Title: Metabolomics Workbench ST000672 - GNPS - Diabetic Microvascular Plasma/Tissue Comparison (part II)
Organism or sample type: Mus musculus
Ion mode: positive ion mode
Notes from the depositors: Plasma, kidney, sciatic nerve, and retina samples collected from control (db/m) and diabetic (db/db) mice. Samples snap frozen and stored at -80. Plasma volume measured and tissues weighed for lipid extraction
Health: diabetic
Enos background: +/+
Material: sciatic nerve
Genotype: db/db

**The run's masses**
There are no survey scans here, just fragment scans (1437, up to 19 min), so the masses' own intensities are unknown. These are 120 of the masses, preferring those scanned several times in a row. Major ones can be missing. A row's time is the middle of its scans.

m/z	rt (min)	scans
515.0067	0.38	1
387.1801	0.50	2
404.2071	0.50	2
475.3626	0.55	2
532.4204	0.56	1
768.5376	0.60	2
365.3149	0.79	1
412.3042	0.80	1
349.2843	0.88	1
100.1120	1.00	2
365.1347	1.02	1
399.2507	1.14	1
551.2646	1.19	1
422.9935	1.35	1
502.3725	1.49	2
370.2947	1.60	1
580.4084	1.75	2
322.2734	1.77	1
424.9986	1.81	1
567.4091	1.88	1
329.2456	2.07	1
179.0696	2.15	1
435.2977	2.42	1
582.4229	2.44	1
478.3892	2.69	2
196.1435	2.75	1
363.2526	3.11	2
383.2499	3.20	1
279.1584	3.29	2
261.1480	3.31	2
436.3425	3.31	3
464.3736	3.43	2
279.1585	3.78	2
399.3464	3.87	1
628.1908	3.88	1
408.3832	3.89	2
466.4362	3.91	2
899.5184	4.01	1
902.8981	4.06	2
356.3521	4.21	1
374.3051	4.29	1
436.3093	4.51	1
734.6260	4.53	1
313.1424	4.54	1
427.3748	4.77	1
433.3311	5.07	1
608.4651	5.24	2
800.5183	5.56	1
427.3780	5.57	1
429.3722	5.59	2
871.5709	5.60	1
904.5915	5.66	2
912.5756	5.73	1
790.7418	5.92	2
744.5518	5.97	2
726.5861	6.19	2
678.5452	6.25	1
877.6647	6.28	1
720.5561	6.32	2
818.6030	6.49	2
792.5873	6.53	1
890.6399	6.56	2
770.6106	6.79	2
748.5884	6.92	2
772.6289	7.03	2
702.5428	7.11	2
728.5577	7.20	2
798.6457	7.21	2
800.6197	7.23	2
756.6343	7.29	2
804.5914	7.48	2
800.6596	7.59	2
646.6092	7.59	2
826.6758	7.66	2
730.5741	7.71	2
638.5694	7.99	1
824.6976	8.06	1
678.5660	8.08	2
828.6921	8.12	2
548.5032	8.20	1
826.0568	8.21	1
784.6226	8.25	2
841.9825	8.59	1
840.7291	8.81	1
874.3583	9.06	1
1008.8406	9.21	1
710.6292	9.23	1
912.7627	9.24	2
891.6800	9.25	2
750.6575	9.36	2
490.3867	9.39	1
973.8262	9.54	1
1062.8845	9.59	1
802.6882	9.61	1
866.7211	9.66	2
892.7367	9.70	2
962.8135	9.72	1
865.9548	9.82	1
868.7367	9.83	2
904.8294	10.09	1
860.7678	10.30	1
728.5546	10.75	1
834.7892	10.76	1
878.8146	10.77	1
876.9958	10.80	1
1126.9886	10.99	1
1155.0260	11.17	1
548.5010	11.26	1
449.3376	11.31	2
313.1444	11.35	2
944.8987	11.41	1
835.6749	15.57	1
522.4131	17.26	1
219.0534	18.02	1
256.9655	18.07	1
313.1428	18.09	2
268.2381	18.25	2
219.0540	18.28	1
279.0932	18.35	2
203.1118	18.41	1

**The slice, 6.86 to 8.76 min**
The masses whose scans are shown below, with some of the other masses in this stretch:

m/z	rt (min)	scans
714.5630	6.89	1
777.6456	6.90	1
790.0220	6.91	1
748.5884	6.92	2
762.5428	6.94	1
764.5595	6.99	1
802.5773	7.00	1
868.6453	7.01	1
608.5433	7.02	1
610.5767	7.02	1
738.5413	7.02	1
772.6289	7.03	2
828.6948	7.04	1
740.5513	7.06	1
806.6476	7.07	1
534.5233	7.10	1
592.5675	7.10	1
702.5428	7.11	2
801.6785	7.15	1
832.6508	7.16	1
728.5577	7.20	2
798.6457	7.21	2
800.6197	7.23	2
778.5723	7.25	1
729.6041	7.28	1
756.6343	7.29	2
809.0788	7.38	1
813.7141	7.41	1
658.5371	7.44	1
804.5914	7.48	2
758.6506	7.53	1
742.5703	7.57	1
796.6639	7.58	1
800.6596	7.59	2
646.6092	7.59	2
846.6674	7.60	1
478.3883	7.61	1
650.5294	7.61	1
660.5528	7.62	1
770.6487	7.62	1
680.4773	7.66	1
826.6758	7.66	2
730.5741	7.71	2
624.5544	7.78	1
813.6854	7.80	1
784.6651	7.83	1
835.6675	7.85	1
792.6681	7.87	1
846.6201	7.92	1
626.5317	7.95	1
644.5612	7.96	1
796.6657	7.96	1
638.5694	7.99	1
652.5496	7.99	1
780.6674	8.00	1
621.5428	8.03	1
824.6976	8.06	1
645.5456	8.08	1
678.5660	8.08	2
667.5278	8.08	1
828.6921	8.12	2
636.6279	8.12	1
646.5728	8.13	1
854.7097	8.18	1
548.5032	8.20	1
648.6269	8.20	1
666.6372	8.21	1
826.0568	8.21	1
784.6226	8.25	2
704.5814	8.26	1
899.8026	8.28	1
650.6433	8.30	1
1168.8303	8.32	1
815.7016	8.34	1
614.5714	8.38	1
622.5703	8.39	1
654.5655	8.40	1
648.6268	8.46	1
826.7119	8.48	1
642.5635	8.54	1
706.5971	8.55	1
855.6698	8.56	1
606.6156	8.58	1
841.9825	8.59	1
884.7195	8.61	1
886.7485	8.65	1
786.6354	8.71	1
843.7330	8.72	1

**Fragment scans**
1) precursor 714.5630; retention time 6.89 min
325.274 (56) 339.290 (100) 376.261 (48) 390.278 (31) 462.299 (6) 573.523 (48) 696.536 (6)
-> Formula candidates: C44H76NO6+ 0.29.

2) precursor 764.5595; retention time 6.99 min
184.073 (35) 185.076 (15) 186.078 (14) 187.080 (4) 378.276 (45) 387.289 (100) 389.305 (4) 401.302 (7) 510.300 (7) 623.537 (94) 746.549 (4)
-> Composition C44H79NO7P+; not identified further. Confidence 0.93. Likely class: Glycerophospholipids.
Fragment ions: 746.549 C44H77NO6P+ (loss of H2O); 510.300 C27H45NO6P+; 389.305 C25H41O3+; 387.289 C25H39O3+; 378.276 C19H41NO4P+; 186.078 C8H12NO4+; 184.073 C5H15NO4P+

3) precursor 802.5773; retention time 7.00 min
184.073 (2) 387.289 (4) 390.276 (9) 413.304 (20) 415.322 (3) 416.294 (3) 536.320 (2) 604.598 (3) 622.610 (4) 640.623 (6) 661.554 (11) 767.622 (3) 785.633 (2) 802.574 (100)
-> Composition C47H81NO7P+; not identified further. Confidence 0.98. Likely class: Glycerophospholipids.
Fragment ions: 802.574 C47H81NO7P+ precursor; 622.610 C44H78O+•; 415.322 C27H43O3+; 390.276 C20H41NO4P+; 387.289 C25H39O3+; 184.073 C5H15NO4P+

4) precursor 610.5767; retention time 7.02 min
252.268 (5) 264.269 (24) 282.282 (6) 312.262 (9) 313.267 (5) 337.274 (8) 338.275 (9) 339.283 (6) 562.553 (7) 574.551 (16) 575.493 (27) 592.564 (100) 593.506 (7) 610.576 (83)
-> Ion C38H76NO4+, likely [M+H]+ of C38H75NO4; structure open. Confidence 0.94.
Fragment ions: 610.576 C38H76NO4+ precursor; 592.564 C38H74NO3+ (loss of H2O); 562.553 C37H72NO2+ (loss of CH4O2); 264.269 C18H34N+; 252.268 C17H34N+

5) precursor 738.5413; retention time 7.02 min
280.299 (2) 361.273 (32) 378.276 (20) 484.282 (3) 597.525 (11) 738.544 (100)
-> Ion C42H77NO7P+, likely [M+H]+ of C42H76NO7P; structure open. Confidence 0.99. Likely class: Glycerophospholipids.
Fragment ions: 738.544 C42H77NO7P+ precursor; 597.525 C40H69O3+; 484.282 C25H43NO6P+; 378.276 C19H41NO4P+; 361.273 C23H37O3+; 280.299 C19H38N+

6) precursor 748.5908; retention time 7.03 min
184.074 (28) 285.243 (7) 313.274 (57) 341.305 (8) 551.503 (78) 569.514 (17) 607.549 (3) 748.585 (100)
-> MGDG 16:0_16:0, C41H78O10, [M+NH4]+; monogalactosyldiacylglycerol by its class-specific fragments. Branching and the place of the chain on the backbone are not determined.
Fragment ions: 569.514 C35H69O5+; 551.503 C35H67O4+; 341.305 C21H41O3+; 313.274 C19H37O3+; 285.243 C17H33O3+

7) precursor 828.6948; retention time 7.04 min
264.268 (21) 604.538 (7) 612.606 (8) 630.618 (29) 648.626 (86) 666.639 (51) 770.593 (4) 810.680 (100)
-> Ion C48H94NO9+, likely [M+H]+ of C48H93NO9; structure open. Confidence 0.98. Likely class: Sphingolipids.
Fragment ions: 810.680 C48H92NO8+ (loss of H2O); 666.639 C42H84NO4+; 648.626 C42H82NO3+; 630.618 C42H80NO2+; 264.268 C18H34N+

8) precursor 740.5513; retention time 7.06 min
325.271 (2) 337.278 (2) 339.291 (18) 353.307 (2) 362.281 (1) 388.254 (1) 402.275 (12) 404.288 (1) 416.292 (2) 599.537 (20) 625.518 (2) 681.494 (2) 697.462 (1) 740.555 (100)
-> Ion formula probably C42H79NO7P+.
Fragment ions: 740.555 C42H79NO7P+ precursor; 599.537 C40H71O3+; 416.292 C22H43NO4P+; 402.275 C21H41NO4P+; 362.281 C19H41NO3P+; 353.307 C22H41O3+; 339.291 C21H39O3+

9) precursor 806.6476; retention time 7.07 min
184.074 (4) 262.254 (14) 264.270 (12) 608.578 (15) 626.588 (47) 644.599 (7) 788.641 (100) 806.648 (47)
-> Ion C48H88NO8+, likely [M+H]+ of C48H87NO8; structure open. Confidence 0.99. Likely class: Sphingolipids.
Fragment ions: 806.648 C48H88NO8+ precursor; 788.641 C48H86NO7+ (loss of H2O); 644.599 C42H78NO3+; 626.588 C42H76NO2+; 608.578 C42H74NO+; 264.270 C18H34N+; 262.254 C18H32N+

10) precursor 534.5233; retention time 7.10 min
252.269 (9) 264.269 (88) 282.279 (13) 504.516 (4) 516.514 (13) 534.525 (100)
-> Fragments are those of a ceramide. Mass fits Cer 18:1;O2/17:0, C35H69NO3, as [M+H-H2O]+.
Fragment ions: 534.525 C35H68NO2+ precursor; 516.514 C35H66NO+ (loss of H2O); 504.516 C34H66NO+ (loss of CH2O); 282.279 C18H36NO+; 264.269 C18H34N+; 252.269 C17H34N+

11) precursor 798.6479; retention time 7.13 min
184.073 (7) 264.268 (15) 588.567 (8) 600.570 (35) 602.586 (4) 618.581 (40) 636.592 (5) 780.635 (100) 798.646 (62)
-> Ion C46H88NO9+, likely [M+H]+ of C46H87NO9; structure open. Confidence 0.99. Likely class: Sphingolipids.
Fragment ions: 798.646 C46H88NO9+ precursor; 780.635 C46H86NO8+ (loss of H2O); 636.592 C40H78NO4+; 618.581 C40H76NO3+; 602.586 C40H76NO2+; 600.570 C40H74NO2+; 264.268 C18H34N+

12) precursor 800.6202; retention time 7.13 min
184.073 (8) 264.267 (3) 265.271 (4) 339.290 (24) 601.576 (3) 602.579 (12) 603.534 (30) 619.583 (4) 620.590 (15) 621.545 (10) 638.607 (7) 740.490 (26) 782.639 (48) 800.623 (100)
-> monogalactosyldiacylglycerol; MGDG 18:1_18:1; C45H82O10; [M+NH4]+.
Fragment ions: 800.623 C45H86NO10+ precursor; 638.607 C40H80NO4+; 621.545 C39H73O5+; 620.590 C44H76O+•; 619.583 C44H75O+; 603.534 C39H71O4+; 602.579 C44H74+•; 601.576 C37H77O5+; 339.290 C21H39O3+

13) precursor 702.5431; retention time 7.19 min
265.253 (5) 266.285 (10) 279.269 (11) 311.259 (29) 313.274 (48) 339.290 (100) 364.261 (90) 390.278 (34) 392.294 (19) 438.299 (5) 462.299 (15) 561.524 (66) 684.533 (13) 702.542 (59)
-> Composition C39H77NO7P+; not identified further. Confidence 1.00. Likely class: Glycerophospholipids.
Fragment ions: 702.542 C39H77NO7P+ precursor; 684.533 C39H75NO6P+ (loss of H2O); 561.524 C37H69O3+; 462.299 C23H45NO6P+; 438.299 C21H45NO6P+; 392.294 C20H43NO4P+; 390.278 C20H41NO4P+; 364.261 C18H39NO4P+; 339.290 C21H39O3+; 313.274 C19H37O3+; 311.259 C19H35O3+; 279.269 C19H35O+; 266.285 C18H36N+; 265.253 C18H33O+

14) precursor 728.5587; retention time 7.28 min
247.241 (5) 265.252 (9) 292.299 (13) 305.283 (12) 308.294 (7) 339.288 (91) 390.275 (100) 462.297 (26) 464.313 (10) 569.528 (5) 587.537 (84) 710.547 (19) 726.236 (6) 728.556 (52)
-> Ion C41H79NO7P+, likely [M+H]+ of C41H78NO7P; structure open. Confidence 0.95. Likely class: Glycerophospholipids.
Fragment ions: 728.556 C41H79NO7P+ precursor; 710.547 C41H77NO6P+ (loss of H2O); 587.537 C39H71O3+; 569.528 C39H69O2+; 464.313 C23H47NO6P+; 462.297 C23H45NO6P+; 390.275 C20H41NO4P+; 339.288 C21H39O3+; 308.294 C20H38NO+; 305.283 C21H37O+; 292.299 C20H38N+; 265.252 C18H33O+; 247.241 C18H31+

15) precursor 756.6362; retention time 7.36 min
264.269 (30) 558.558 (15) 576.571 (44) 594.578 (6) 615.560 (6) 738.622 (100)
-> HexCer 18:1;O2/20:0, C44H85NO8, [M+H]+; hexosylceramide by its class-specific fragments.
Fragment ions: 738.622 C44H84NO7+ (loss of H2O); 615.560 C37H75O6+; 576.571 C38H74NO2+; 264.269 C18H34N+

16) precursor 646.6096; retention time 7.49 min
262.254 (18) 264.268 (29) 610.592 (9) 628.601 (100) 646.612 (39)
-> Composition C42H80NO3+; not identified further. Confidence 0.99. Likely class: Sphingolipids.
Fragment ions: 646.612 C42H80NO3+ precursor; 628.601 C42H78NO2+ (loss of H2O); 610.592 C42H76NO+ (loss of 2 H2O); 264.268 C18H34N+; 262.254 C18H32N+

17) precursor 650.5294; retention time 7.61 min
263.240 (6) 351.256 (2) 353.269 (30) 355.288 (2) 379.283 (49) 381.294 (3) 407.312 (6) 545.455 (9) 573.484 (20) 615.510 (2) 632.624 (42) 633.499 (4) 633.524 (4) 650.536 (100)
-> Ion formula probably C39H72NO6+.
Fragment ions: 650.536 C39H72NO6+ precursor; 545.455 C35H61O4+; 379.283 C23H39O4+; 353.269 C21H37O4+

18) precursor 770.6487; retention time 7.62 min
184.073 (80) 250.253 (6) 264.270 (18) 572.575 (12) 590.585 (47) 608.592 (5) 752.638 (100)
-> Neutral losses: H2O to 752.638, C6H12O6 to 590.585.

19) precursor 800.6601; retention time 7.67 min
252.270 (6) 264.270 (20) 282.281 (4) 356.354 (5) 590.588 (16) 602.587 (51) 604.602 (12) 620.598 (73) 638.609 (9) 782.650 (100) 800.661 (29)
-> Ion C46H90NO9+, likely [M+H]+ of C46H89NO9; structure open. Confidence 1.00. Likely class: Fatty Acyls.
Fragment ions: 800.661 C46H90NO9+ precursor; 782.650 C46H88NO8+ (loss of H2O); 638.609 C40H80NO4+; 620.598 C40H78NO3+; 604.602 C40H78NO2+; 602.587 C40H76NO2+; 590.588 C39H76NO2+; 356.354 C22H46NO2+; 282.281 C18H36NO+; 264.270 C18H34N+; 252.270 C17H34N+

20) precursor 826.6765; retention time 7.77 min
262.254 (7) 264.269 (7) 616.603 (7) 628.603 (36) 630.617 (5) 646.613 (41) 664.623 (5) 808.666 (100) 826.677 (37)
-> Ion C48H92NO9+, likely [M+H]+ of C48H91NO9; structure open. Confidence 0.99.
Fragment ions: 826.677 C48H92NO9+ precursor; 808.666 C48H90NO8+ (loss of H2O); 664.623 C42H82NO4+; 646.613 C42H80NO3+; 630.617 C42H80NO2+; 628.603 C42H78NO2+; 616.603 C41H78NO2+; 264.269 C18H34N+; 262.254 C18H32N+

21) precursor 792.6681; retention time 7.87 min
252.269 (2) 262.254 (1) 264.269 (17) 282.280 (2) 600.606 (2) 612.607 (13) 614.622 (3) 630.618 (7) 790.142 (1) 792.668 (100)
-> Tentatively the lipid HexCer 42:2;O2 (C48H91NO8, [M+H-H2O]+). Confidence 0.60.
Fragment ions: 792.668 C48H90NO7+ precursor; 630.618 C42H80NO2+; 614.622 C42H80NO+; 612.607 C42H78NO+; 600.606 C41H78NO+; 282.280 C18H36NO+; 264.269 C18H34N+; 262.254 C18H32N+; 252.269 C17H34N+

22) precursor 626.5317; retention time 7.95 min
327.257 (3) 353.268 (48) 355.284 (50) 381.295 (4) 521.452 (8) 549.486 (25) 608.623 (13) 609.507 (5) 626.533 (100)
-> Ion formula probably C37H72NO6+.
Fragment ions: 626.533 C37H72NO6+ precursor; 609.507 C37H69O6+ (loss of NH3); 549.486 C35H65O4+ (loss of C2H7NO2); 355.284 C21H39O4+; 353.268 C21H37O4+

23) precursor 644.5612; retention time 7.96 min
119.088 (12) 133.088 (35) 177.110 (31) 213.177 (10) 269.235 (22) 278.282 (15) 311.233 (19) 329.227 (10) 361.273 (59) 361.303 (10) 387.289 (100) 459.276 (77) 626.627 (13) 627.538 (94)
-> Ion formula probably C41H74NO4+. Confidence 0.53.
Fragment ions: 627.538 C41H71O4+ (loss of NH3); 387.289 C25H39O3+; 361.273 C23H37O3+; 329.227 C25H29+

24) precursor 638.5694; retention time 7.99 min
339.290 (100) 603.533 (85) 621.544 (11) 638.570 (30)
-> Fragments are those of a diacylglycerol. Mass fits DG 18:1_18:1, C39H72O5, as [M+NH4]+.
Fragment ions: 638.570 C39H76NO5+ precursor; 621.544 C39H73O5+ (loss of NH3); 603.533 C39H71O4+ (loss of H2O + NH3); 339.290 C21H39O3+

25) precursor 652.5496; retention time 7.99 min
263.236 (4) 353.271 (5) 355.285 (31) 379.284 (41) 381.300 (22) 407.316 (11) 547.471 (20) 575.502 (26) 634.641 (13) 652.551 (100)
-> Ion formula probably C39H74NO6+.
Fragment ions: 652.551 C39H74NO6+ precursor; 575.502 C37H67O4+ (loss of C2H7NO2); 547.471 C35H63O4+; 407.316 C25H43O4+; 381.300 C23H41O4+; 379.284 C23H39O4+; 355.285 C21H39O4+; 263.236 C18H31O+

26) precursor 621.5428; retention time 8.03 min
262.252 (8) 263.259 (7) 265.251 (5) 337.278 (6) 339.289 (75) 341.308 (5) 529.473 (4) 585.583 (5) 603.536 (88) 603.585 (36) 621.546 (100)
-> Appears at about the same time as scan 24, and together they fit one molecule, C39H72O5, as [M+NH4]+ there and [M+H]+ here. That would make the ion C39H73O5+.
Fragment ions: 621.546 C39H73O5+ precursor; 603.536 C39H71O4+ (loss of H2O); 341.308 C21H41O3+; 339.289 C21H39O3+

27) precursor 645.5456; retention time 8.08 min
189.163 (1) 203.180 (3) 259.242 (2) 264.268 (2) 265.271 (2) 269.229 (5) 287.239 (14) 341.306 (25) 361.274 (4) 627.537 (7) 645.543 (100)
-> Ion formula probably C41H73O5+.
Fragment ions: 645.543 C41H73O5+ precursor; 627.537 C41H71O4+ (loss of H2O); 361.274 C23H37O3+; 341.306 C21H41O3+; 287.239 C20H31O+; 269.229 C20H29+; 259.242 C19H31+; 203.180 C15H23+; 189.163 C14H21+

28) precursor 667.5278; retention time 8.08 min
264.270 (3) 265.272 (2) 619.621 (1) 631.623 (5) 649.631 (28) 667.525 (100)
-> Composition C41H72NaO5+; not identified further. This ion alone may not settle the call.

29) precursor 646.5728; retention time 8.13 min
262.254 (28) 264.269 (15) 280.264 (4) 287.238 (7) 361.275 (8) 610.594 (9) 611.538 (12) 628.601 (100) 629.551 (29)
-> Composition C41H76NO4+; not identified further.

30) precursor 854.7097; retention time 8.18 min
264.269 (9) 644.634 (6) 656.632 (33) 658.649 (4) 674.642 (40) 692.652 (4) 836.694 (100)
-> Tentatively the lipid HexCer 44:2;O3 (C50H95NO9, [M+H]+). Confidence 0.51.
Fragment ions: 836.694 C50H94NO8+ (loss of H2O); 692.652 C44H86NO4+; 674.642 C44H84NO3+; 658.649 C44H84NO2+; 644.634 C43H82NO2+; 264.269 C18H34N+

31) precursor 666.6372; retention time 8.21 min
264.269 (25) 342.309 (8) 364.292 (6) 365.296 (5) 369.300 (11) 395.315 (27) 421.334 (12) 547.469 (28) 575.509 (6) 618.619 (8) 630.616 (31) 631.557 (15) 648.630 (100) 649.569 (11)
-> Ion formula probably C42H84NO4+. This ion alone may not settle the call. Confidence 0.87.
Fragment ions: 648.630 C42H82NO3+ (loss of H2O); 630.616 C42H80NO2+ (loss of 2 H2O); 618.619 C41H80NO2+ (loss of CH4O2); 369.300 C22H41O4+; 264.269 C18H34N+

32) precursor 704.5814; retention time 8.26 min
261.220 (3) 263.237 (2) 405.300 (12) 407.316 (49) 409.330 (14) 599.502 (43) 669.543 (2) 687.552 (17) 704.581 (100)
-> Ion C43H78NO6+, likely [M+NH4]+ of C43H74O6; structure open. Confidence 0.98. Likely class: Glycerolipids.
Fragment ions: 704.581 C43H78NO6+ precursor; 669.543 C43H73O5+ (loss of H2O + NH3); 599.502 C39H67O4+; 409.330 C25H45O4+; 407.316 C25H43O4+; 405.300 C25H41O4+; 263.237 C18H31O+; 261.220 C18H29O+

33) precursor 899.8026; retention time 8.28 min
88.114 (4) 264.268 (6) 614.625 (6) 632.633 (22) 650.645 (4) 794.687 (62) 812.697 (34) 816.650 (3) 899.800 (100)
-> Ion formula probably C53H107N2O8+. Confidence 0.60.
Fragment ions: 899.800 C53H107N2O8+ precursor; 812.697 C48H94NO8+ (loss of C5H13N); 650.645 C42H84NO3+; 632.633 C42H82NO2+; 264.268 C18H34N+

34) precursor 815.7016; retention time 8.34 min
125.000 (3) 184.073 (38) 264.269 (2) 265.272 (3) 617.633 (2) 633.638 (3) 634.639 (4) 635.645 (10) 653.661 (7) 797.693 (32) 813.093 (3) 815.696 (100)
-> Lipid: SM 42:1;O2 (C47H95N2O6P, [M+H]+). Sum composition; the individual chains are not resolved.
Fragment ions: 815.696 C47H96N2O6P+ precursor; 797.693 C47H94N2O5P+ (loss of H2O); 635.645 C41H83N2O2+; 633.638 C46H81+; 617.633 C41H81N2O+; 264.269 C18H34N+; 184.073 C5H15NO4P+; 125.000 C2H6O4P+

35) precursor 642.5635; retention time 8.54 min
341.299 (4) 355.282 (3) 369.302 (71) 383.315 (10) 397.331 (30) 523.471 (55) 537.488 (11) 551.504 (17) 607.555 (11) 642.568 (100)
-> Ion C38H76NO6+, likely [M+NH4]+ of C38H72O6; structure open. Confidence 0.90. Likely class: Glycerolipids.
Fragment ions: 642.568 C38H76NO6+ precursor; 551.504 C35H67O4+ (loss of C3H9NO2); 537.488 C34H65O4+; 523.471 C33H63O4+; 397.331 C24H45O4+; 383.315 C23H43O4+; 369.302 C22H41O4+

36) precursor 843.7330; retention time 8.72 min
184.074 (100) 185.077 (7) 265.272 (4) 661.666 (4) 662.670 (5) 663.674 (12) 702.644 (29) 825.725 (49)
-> Level 3: SM 44:1;O2 | C49H99N2O6P | [M+H]+.
Fragment ions: 825.725 C49H98N2O5P+ (loss of H2O); 663.674 C43H87N2O2+; 184.074 C5H15NO4P+

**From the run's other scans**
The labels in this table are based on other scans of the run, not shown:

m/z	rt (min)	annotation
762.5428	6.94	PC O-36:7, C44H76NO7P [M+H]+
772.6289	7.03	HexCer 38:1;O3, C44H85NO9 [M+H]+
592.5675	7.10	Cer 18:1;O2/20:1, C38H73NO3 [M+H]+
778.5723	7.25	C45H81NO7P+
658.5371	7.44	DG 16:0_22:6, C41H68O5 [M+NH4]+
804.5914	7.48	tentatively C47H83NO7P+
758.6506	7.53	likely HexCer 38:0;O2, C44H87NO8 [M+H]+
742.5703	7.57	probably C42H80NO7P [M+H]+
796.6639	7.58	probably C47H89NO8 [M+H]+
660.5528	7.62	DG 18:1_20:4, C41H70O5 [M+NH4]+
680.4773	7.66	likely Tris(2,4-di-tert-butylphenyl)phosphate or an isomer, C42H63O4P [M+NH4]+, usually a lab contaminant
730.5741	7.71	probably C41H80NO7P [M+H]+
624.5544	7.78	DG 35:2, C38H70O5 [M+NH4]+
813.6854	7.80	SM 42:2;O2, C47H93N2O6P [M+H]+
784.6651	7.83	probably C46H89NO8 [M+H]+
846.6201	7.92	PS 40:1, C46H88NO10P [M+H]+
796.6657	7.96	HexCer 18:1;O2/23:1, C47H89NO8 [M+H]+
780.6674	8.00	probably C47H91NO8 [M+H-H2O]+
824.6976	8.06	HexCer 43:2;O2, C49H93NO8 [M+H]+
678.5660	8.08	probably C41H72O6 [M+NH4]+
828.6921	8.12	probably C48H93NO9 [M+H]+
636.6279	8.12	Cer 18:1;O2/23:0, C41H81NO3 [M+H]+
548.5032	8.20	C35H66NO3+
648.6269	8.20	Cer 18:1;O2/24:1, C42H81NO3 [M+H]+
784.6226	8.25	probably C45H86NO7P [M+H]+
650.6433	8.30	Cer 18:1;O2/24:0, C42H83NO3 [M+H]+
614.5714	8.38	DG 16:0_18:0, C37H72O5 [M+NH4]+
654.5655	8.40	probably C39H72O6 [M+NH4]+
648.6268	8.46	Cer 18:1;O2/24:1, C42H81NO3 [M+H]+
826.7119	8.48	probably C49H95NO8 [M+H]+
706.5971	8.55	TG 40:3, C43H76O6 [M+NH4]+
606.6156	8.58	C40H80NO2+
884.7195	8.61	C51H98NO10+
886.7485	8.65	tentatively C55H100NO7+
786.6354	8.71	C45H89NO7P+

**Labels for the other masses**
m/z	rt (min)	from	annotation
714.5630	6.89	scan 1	unknown
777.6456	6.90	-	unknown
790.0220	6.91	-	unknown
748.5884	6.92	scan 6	MGDG 16:0_16:0, C41H78O10 [M+NH4]+
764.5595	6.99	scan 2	C44H79NO7P+
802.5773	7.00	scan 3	C47H81NO7P+
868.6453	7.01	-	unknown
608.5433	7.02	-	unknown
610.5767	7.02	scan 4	probably C38H75NO4 [M+H]+
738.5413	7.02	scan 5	probably C42H76NO7P [M+H]+
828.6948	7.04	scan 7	probably C48H93NO9 [M+H]+
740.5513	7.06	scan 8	tentatively C42H79NO7P+
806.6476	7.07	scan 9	probably C48H87NO8 [M+H]+
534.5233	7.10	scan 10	Cer 18:1;O2/17:0, C35H69NO3 [M+H-H2O]+
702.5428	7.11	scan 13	C39H77NO7P+
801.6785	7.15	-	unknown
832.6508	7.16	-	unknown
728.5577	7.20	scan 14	probably C41H78NO7P [M+H]+
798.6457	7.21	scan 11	probably C46H87NO9 [M+H]+
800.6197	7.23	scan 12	MGDG 18:1_18:1, C45H82O10 [M+NH4]+
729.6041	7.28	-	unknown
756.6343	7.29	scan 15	HexCer 18:1;O2/20:0, C44H85NO8 [M+H]+
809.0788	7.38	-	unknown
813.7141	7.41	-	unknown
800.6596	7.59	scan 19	probably C46H89NO9 [M+H]+
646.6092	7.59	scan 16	C42H80NO3+
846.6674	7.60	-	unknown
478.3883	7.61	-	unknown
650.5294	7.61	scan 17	tentatively C39H72NO6+
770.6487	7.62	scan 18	unknown
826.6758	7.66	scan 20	probably C48H91NO9 [M+H]+
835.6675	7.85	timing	probably [M+Na]+ of the molecule that gives 813.6854 (SM 42:2;O2)
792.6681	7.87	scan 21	tentatively HexCer 42:2;O2, C48H91NO8 [M+H-H2O]+
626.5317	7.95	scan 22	tentatively C37H72NO6+
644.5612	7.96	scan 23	tentatively C41H74NO4+
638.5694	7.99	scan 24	DG 18:1_18:1, C39H72O5 [M+NH4]+
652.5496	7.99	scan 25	tentatively C39H74NO6+
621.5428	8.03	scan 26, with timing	probably [M+H]+ of the molecule that gives 638.5694 (DG 18:1_18:1)
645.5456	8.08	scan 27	tentatively C41H73O5+
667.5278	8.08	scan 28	probably C41H72NaO5+
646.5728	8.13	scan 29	probably C41H76NO4+
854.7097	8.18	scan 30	tentatively HexCer 44:2;O3, C50H95NO9 [M+H]+
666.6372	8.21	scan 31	tentatively C42H84NO4+
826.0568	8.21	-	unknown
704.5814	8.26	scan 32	probably C43H74O6 [M+NH4]+
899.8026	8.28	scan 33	tentatively C53H107N2O8+
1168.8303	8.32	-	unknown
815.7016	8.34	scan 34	SM 42:1;O2, C47H95N2O6P [M+H]+
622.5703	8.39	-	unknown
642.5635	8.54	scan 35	probably C38H72O6 [M+NH4]+
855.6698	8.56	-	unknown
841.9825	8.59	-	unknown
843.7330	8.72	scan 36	SM 44:1;O2, C49H99N2O6P [M+H]+

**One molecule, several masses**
- At 7.80 min, 2 masses probably come from one molecule, SM 42:2;O2 (C47H93N2O6P): 813.6854 [M+H]+ and 835.6675 [M+Na]+.
- At 7.99 min, 2 masses probably come from one molecule, DG 18:1_18:1 (C39H72O5): 638.5694 [M+NH4]+ and 621.5428 [M+H]+.